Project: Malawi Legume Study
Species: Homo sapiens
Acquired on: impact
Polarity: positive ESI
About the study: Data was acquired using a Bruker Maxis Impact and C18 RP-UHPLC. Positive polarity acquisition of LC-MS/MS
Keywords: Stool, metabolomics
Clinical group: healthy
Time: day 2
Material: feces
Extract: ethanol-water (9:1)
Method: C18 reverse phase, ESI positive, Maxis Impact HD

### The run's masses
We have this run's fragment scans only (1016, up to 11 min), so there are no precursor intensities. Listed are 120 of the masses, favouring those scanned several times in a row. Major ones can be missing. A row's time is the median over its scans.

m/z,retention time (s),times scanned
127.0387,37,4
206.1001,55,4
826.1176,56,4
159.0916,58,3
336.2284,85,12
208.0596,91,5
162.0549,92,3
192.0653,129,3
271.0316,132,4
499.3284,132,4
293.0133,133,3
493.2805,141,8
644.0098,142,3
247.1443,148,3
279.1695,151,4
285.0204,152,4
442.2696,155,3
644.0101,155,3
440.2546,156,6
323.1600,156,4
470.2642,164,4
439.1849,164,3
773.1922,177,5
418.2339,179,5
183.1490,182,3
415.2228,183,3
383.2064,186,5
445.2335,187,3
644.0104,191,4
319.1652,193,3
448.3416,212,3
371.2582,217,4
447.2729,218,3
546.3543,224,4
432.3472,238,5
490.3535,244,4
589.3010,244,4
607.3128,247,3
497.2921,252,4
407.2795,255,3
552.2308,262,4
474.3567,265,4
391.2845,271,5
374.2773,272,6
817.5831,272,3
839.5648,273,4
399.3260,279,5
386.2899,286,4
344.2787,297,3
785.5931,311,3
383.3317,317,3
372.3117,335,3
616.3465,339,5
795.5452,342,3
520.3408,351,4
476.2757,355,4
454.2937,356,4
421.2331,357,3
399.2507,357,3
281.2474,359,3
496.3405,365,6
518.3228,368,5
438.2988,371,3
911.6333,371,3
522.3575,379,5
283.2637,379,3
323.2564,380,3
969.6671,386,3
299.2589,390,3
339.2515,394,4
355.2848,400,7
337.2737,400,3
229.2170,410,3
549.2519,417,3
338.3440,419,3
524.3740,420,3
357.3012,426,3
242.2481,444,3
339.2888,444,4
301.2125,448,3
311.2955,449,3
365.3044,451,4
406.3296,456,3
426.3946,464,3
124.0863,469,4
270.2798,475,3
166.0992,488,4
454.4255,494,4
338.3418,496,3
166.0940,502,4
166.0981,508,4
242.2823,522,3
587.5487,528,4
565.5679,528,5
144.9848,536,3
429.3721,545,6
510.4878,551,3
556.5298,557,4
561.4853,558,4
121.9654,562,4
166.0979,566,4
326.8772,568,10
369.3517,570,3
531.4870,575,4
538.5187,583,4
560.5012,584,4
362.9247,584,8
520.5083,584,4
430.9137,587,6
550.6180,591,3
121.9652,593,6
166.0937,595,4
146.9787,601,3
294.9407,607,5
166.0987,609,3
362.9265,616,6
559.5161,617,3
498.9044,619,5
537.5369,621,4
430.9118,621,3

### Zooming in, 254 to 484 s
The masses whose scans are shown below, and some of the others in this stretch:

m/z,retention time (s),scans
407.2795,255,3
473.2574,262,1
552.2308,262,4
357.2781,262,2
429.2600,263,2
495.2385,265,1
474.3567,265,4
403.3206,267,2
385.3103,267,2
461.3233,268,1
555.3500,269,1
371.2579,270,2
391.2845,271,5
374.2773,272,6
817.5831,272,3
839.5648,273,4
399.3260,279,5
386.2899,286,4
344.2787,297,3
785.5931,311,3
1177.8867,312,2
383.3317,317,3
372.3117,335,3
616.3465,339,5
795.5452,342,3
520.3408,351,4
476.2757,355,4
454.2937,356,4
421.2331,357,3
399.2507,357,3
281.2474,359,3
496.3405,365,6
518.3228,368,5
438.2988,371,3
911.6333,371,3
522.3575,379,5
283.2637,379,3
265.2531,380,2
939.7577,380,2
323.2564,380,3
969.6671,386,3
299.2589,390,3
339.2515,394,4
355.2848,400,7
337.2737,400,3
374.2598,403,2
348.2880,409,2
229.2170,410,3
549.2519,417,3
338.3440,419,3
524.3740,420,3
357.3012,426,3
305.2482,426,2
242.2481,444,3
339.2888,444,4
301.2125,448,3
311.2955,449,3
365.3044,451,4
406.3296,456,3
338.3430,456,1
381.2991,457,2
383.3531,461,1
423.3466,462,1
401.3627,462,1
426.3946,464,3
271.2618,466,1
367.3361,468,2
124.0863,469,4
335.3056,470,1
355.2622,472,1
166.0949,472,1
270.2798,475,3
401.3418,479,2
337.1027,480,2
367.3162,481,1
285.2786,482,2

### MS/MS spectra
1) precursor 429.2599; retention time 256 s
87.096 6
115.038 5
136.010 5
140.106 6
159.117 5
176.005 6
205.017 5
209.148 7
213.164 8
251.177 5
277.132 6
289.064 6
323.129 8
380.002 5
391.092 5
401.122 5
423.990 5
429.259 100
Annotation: Tentative composition C24H38NaO5+. This scan alone may not settle the call.

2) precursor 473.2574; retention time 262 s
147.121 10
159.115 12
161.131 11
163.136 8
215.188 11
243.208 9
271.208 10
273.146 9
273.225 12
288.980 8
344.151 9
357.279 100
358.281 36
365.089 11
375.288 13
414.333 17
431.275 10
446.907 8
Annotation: Assigned ions: 375.288 C24H39O3+, 273.225 C16H33OS+, 271.208 C16H31OS+, 147.121 C8H19S+. Ion C24H41O7S+, likely [M+H]+ of C24H40O7S; structure open.

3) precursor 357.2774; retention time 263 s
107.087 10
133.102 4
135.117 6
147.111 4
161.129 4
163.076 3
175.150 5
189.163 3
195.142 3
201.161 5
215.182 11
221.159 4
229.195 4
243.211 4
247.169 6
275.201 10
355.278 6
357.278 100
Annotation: Fragments: 275.201 C18H27O2+, 247.169 C16H23O2+. Tentative composition C24H37O2+.

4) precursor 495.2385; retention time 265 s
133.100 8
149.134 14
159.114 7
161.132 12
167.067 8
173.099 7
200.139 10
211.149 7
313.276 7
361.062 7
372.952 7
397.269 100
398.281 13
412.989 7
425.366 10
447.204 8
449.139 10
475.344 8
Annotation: Comes out with scan 2, and together they fit one molecule, C24H40O7S, as [M+H]+ there and [M+Na]+ here. That would make the ion C24H40NaO7S+.
Chance of each structure for C24H40O7S [M+Na]+: CC(CCC(=O)O)C1CCC2C3CCC4CC(OS(=O)(=O)O)CCC4(C)C3CC(O)C12C 0.18 | Chenodeoxycholic acid sulfate, CC(CCC(=O)O)C1CCC2C3C(OS(=O)(=O)O)CC4CC(O)CCC4(C)C3CCC12C 0.04 | deoxycholic acid 12-sulfate, CC(CCC(=O)O)C1CCC2C3CCC4CC(O)CCC4(C)C3CC(OS(=O)(=O)O)C12C 0.04 | something else 0.74

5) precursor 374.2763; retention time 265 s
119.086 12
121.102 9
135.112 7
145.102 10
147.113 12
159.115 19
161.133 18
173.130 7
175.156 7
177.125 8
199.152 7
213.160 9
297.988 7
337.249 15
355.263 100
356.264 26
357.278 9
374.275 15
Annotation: Low-mass fragments fit 161.133 C12H17+, 145.102 C11H13+, 135.112 C5H15N2O2+, 121.102 C9H13+, 119.086 C9H11+.

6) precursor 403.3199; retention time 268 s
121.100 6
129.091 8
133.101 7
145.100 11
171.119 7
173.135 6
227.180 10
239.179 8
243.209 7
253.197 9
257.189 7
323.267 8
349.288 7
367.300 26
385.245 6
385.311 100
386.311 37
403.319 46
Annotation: Neutral losses: H2O to 385.311, 2 H2O to 367.300. Fragments: 385.311 C26H41O2+, 367.300 C26H39O+, 349.288 C26H37+, 227.180 C17H23+, 145.100 C11H13+, 129.091 C7H13O2+. Tentatively CC(CCC(O)CCO)C1CCC2C3C(O)CC4CC(O)CCC4(C)C3CC(O)C12C or a related isomer (C26H46O5, [M+H-2H2O]+). (p = 0.64) Class: Steroids and steroid derivatives.

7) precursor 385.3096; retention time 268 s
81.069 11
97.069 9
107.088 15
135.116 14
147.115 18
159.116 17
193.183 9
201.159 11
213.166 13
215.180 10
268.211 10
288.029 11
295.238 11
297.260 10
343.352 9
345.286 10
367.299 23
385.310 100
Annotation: Neutral losses: H2O to 367.299. Fragment formulas: 367.299 C26H39O+, 159.116 C12H15+, 81.069 C6H9+. Tentative composition C26H41O2+.

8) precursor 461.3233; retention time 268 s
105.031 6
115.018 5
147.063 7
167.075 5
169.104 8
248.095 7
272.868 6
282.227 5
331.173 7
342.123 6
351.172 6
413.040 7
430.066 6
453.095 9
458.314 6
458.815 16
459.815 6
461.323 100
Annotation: Tentative composition C28H45O5+. This scan alone may not settle the call.

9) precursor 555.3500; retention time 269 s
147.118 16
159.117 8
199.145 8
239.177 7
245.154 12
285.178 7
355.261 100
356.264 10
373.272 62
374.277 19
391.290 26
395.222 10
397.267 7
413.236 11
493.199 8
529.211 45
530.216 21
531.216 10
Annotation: Tentative composition C30H51O9+. This scan alone may not settle the call. Much of the strong signal is not assigned to this ion.

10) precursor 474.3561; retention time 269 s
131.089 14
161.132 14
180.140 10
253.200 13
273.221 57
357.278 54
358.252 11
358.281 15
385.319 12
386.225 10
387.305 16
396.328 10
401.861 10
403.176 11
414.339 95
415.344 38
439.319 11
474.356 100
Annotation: Neutral losses: H2O + NH3 to 439.319. Tentative composition C29H48NO4+. This scan alone may not settle the call. (p = 0.89)

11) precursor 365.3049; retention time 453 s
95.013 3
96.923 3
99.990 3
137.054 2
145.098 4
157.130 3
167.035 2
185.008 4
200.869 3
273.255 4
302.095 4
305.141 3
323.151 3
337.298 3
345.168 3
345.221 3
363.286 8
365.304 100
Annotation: Tentative composition C23H41O3+. This scan alone may not settle the call.

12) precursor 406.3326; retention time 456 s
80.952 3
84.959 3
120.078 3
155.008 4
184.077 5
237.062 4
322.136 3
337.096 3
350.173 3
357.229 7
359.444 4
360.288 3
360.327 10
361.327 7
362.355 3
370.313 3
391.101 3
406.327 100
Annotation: Neutral losses: 2 H2O to 370.313, CH2O2 to 360.327.

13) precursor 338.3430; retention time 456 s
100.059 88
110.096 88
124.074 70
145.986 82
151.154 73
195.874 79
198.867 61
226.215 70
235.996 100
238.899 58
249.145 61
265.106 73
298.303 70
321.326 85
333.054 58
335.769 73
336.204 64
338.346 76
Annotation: Tentative composition C22H44NO+. This scan alone may not settle the call.

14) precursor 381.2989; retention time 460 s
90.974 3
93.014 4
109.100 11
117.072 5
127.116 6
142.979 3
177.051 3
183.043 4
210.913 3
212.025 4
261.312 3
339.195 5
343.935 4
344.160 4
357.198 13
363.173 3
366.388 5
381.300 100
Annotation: Tentative composition C23H41O4+. This scan alone may not settle the call.

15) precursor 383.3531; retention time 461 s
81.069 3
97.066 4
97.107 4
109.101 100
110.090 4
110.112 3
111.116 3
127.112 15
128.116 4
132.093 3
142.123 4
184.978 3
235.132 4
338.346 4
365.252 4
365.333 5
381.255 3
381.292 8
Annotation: Ion formula C24H47O3+; adduct and structure open. This scan alone may not settle the call. (p = 0.94)

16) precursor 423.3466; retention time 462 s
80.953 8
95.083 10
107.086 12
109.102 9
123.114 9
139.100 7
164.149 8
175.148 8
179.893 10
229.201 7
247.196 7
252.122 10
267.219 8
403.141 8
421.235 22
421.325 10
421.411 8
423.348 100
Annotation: Tentative composition C24H48NaO4+. Another ion of the same compound would help confirm this.

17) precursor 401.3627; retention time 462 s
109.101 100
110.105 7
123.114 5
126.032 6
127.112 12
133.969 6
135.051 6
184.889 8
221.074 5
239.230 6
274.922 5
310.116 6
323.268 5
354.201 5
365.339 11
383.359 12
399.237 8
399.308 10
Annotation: Neutral losses: 2 H2O to 365.339. Tentative composition C24H49O4+. This scan alone may not settle the call. (p = 0.81)

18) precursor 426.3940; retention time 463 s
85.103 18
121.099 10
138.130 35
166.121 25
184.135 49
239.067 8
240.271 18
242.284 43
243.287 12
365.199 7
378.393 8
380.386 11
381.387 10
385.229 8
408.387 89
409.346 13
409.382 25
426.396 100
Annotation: Ion formula C26H52NO3+; adduct and structure open. This scan alone may not settle the call.

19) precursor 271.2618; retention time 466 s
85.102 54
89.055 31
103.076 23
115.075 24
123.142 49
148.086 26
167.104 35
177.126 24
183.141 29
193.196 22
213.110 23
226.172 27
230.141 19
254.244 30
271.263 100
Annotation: Ion formula C17H35O2+; adduct and structure open. This scan alone may not settle the call.

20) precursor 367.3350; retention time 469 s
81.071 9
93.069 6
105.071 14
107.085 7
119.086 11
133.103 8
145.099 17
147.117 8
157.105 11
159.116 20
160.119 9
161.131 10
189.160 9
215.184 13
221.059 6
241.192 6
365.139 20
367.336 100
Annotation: Assigned product ions: 159.116 C12H15+, 105.071 C8H9+. Tentative composition C27H43+.

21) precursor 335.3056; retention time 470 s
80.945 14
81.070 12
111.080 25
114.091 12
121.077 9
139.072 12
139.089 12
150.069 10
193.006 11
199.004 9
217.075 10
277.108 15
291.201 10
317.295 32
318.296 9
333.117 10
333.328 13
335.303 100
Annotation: Neutral losses: H2O to 317.295. Tentative composition C21H39N2O+. This scan alone may not settle the call.

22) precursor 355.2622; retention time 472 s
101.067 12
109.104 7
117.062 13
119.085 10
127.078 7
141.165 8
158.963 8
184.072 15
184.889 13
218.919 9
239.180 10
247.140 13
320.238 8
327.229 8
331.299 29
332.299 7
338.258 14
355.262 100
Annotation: Low-mass fragments fit 141.165 C10H21+.

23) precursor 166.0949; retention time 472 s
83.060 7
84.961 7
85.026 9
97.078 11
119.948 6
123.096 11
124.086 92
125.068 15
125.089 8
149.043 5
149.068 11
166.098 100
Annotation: Neutral losses: NH3 to 149.068. Low-mass fragments fit 83.060 C4H7N2+. Ranked ion formulas (unconfirmed): C6H13N3NaO+ 0.25.

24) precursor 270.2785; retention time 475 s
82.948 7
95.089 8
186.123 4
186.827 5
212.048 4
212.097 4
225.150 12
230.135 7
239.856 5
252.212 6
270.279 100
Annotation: Tentative composition C17H36NO+. This scan alone may not settle the call.

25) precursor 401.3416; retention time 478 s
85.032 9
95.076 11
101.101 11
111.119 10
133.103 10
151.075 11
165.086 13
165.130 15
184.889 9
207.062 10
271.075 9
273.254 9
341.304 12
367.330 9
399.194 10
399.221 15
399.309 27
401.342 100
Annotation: Assigned product ions: 151.075 C9H11O2+, 133.103 C10H13+. Tentative composition C27H45O2+.

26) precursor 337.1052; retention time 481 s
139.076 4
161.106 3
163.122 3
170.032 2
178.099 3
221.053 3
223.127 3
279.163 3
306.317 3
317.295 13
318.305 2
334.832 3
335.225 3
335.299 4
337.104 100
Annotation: Tentative composition C18H18NaO5+. This scan alone may not settle the call.

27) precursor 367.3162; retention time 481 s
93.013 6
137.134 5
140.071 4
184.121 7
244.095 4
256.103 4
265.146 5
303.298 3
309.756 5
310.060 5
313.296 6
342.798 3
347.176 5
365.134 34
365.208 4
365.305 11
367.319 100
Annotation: Tentative composition C21H44NaO3+. This scan alone may not settle the call.

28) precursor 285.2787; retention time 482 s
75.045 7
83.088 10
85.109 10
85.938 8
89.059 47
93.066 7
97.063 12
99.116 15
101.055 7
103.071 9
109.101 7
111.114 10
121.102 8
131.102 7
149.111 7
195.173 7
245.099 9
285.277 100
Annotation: Assigned ions: 121.102 C9H13+, 109.101 C8H13+, 99.116 C7H15+. Tentatively ethyl hexadecanoate, CCCCCCCCCCCCCCCC(=O)OCC or a related isomer (C18H36O2, [M+H]+).

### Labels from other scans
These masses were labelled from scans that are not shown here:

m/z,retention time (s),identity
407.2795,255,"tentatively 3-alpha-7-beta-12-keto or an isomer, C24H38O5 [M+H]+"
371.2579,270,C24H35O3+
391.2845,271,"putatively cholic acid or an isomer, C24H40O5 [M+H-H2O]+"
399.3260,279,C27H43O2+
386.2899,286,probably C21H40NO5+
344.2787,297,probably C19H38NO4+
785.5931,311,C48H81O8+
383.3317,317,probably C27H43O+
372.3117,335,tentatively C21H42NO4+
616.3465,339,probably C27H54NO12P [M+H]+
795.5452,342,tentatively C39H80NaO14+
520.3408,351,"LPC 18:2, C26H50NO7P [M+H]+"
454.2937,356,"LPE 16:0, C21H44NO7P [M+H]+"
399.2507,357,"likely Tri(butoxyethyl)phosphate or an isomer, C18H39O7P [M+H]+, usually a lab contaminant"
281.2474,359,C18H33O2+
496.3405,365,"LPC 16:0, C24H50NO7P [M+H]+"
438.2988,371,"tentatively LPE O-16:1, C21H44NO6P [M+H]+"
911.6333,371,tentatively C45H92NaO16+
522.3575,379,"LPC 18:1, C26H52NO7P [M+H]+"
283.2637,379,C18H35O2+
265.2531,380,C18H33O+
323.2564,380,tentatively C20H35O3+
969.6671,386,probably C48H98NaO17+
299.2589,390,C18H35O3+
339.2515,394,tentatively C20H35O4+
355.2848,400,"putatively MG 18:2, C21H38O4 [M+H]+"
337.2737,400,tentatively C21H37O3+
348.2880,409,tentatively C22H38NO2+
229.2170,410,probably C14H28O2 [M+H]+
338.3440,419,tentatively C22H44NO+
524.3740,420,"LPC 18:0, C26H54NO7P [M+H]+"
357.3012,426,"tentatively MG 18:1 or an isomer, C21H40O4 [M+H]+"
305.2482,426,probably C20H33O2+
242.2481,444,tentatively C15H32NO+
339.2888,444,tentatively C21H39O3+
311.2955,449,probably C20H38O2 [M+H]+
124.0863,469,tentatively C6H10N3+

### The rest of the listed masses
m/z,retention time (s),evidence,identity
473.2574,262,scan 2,probably C24H40O7S [M+H]+
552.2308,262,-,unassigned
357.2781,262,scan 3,tentatively C24H37O2+
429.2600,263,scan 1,tentatively C24H38NaO5+
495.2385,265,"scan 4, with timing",probably [M+Na]+ of the molecule that gives 473.2574 (C24H40O7S)
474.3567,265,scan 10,tentatively C29H48NO4+
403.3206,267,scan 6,"tentatively CC(CCC(O)CCO)C1CCC2C3C(O)CC4CC(O)CCC4(C)C3CC(O)C12C or an isomer, C26H46O5 [M+H-2H2O]+"
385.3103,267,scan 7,tentatively C26H41O2+
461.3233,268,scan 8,tentatively C28H45O5+
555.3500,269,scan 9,tentatively C30H51O9+ (the spectrum may be mixed)
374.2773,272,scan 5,unassigned
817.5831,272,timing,probably [2M+H]+ of the molecule that gives 391.2845 (putatively cholic acid or an isomer)
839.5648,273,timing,probably [2M+Na]+ of the molecule that gives 391.2845 (putatively cholic acid or an isomer)
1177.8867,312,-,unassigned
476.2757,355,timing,probably [M+Na]+ of the molecule that gives 454.2937 (LPE 16:0)
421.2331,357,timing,"probably [M+Na]+ of the molecule that gives 399.2507 (likely Tri(butoxyethyl)phosphate or an isomer), usually a lab contaminant"
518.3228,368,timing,probably [M+Na]+ of the molecule that gives 496.3405 (LPC 16:0)
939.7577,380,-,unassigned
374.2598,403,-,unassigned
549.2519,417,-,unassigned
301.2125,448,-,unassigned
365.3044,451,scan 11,tentatively C23H41O3+
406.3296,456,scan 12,unassigned
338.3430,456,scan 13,tentatively C22H44NO+
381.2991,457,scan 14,tentatively C23H41O4+
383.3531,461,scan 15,probably C24H47O3+
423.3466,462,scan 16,tentatively C24H48NaO4+
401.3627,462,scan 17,tentatively C24H49O4+
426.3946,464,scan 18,probably C26H52NO3+
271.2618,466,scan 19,probably C17H35O2+
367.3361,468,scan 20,tentatively C27H43+
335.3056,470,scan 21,tentatively C21H39N2O+
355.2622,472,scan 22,unassigned
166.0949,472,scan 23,unassigned
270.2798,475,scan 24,tentatively C17H36NO+
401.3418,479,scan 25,tentatively C27H45O2+
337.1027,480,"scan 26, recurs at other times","tentatively C18H18NaO5+ (perhaps background, or a peak's tail)"
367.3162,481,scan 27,tentatively C21H44NaO3+
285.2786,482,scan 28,"tentatively ethyl hexadecanoate or an isomer, C18H36O2 [M+H]+"

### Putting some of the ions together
- At 262 s, 2 masses probably come from one molecule, C24H40O7S: 473.2574 [M+H]+ and 495.2385 [M+Na]+.
- At 271 s, 3 masses probably come from one molecule, putatively cholic acid or an isomer (C24H40O5): 391.2845 [M+H-H2O]+, 817.5831 [2M+H]+ and 839.5648 [2M+Na]+.
- At 356 s, 2 masses probably come from one molecule, LPE 16:0 (C21H44NO7P): 454.2937 [M+H]+ and 476.2757 [M+Na]+.
- At 357 s, 2 masses probably come from one molecule, likely Tri(butoxyethyl)phosphate or an isomer (C18H39O7P), usually a lab contaminant: 399.2507 [M+H]+ and 421.2331 [M+Na]+.
- At 365 s, 2 masses probably come from one molecule, LPC 16:0 (C24H50NO7P): 496.3405 [M+H]+ and 518.3228 [M+Na]+.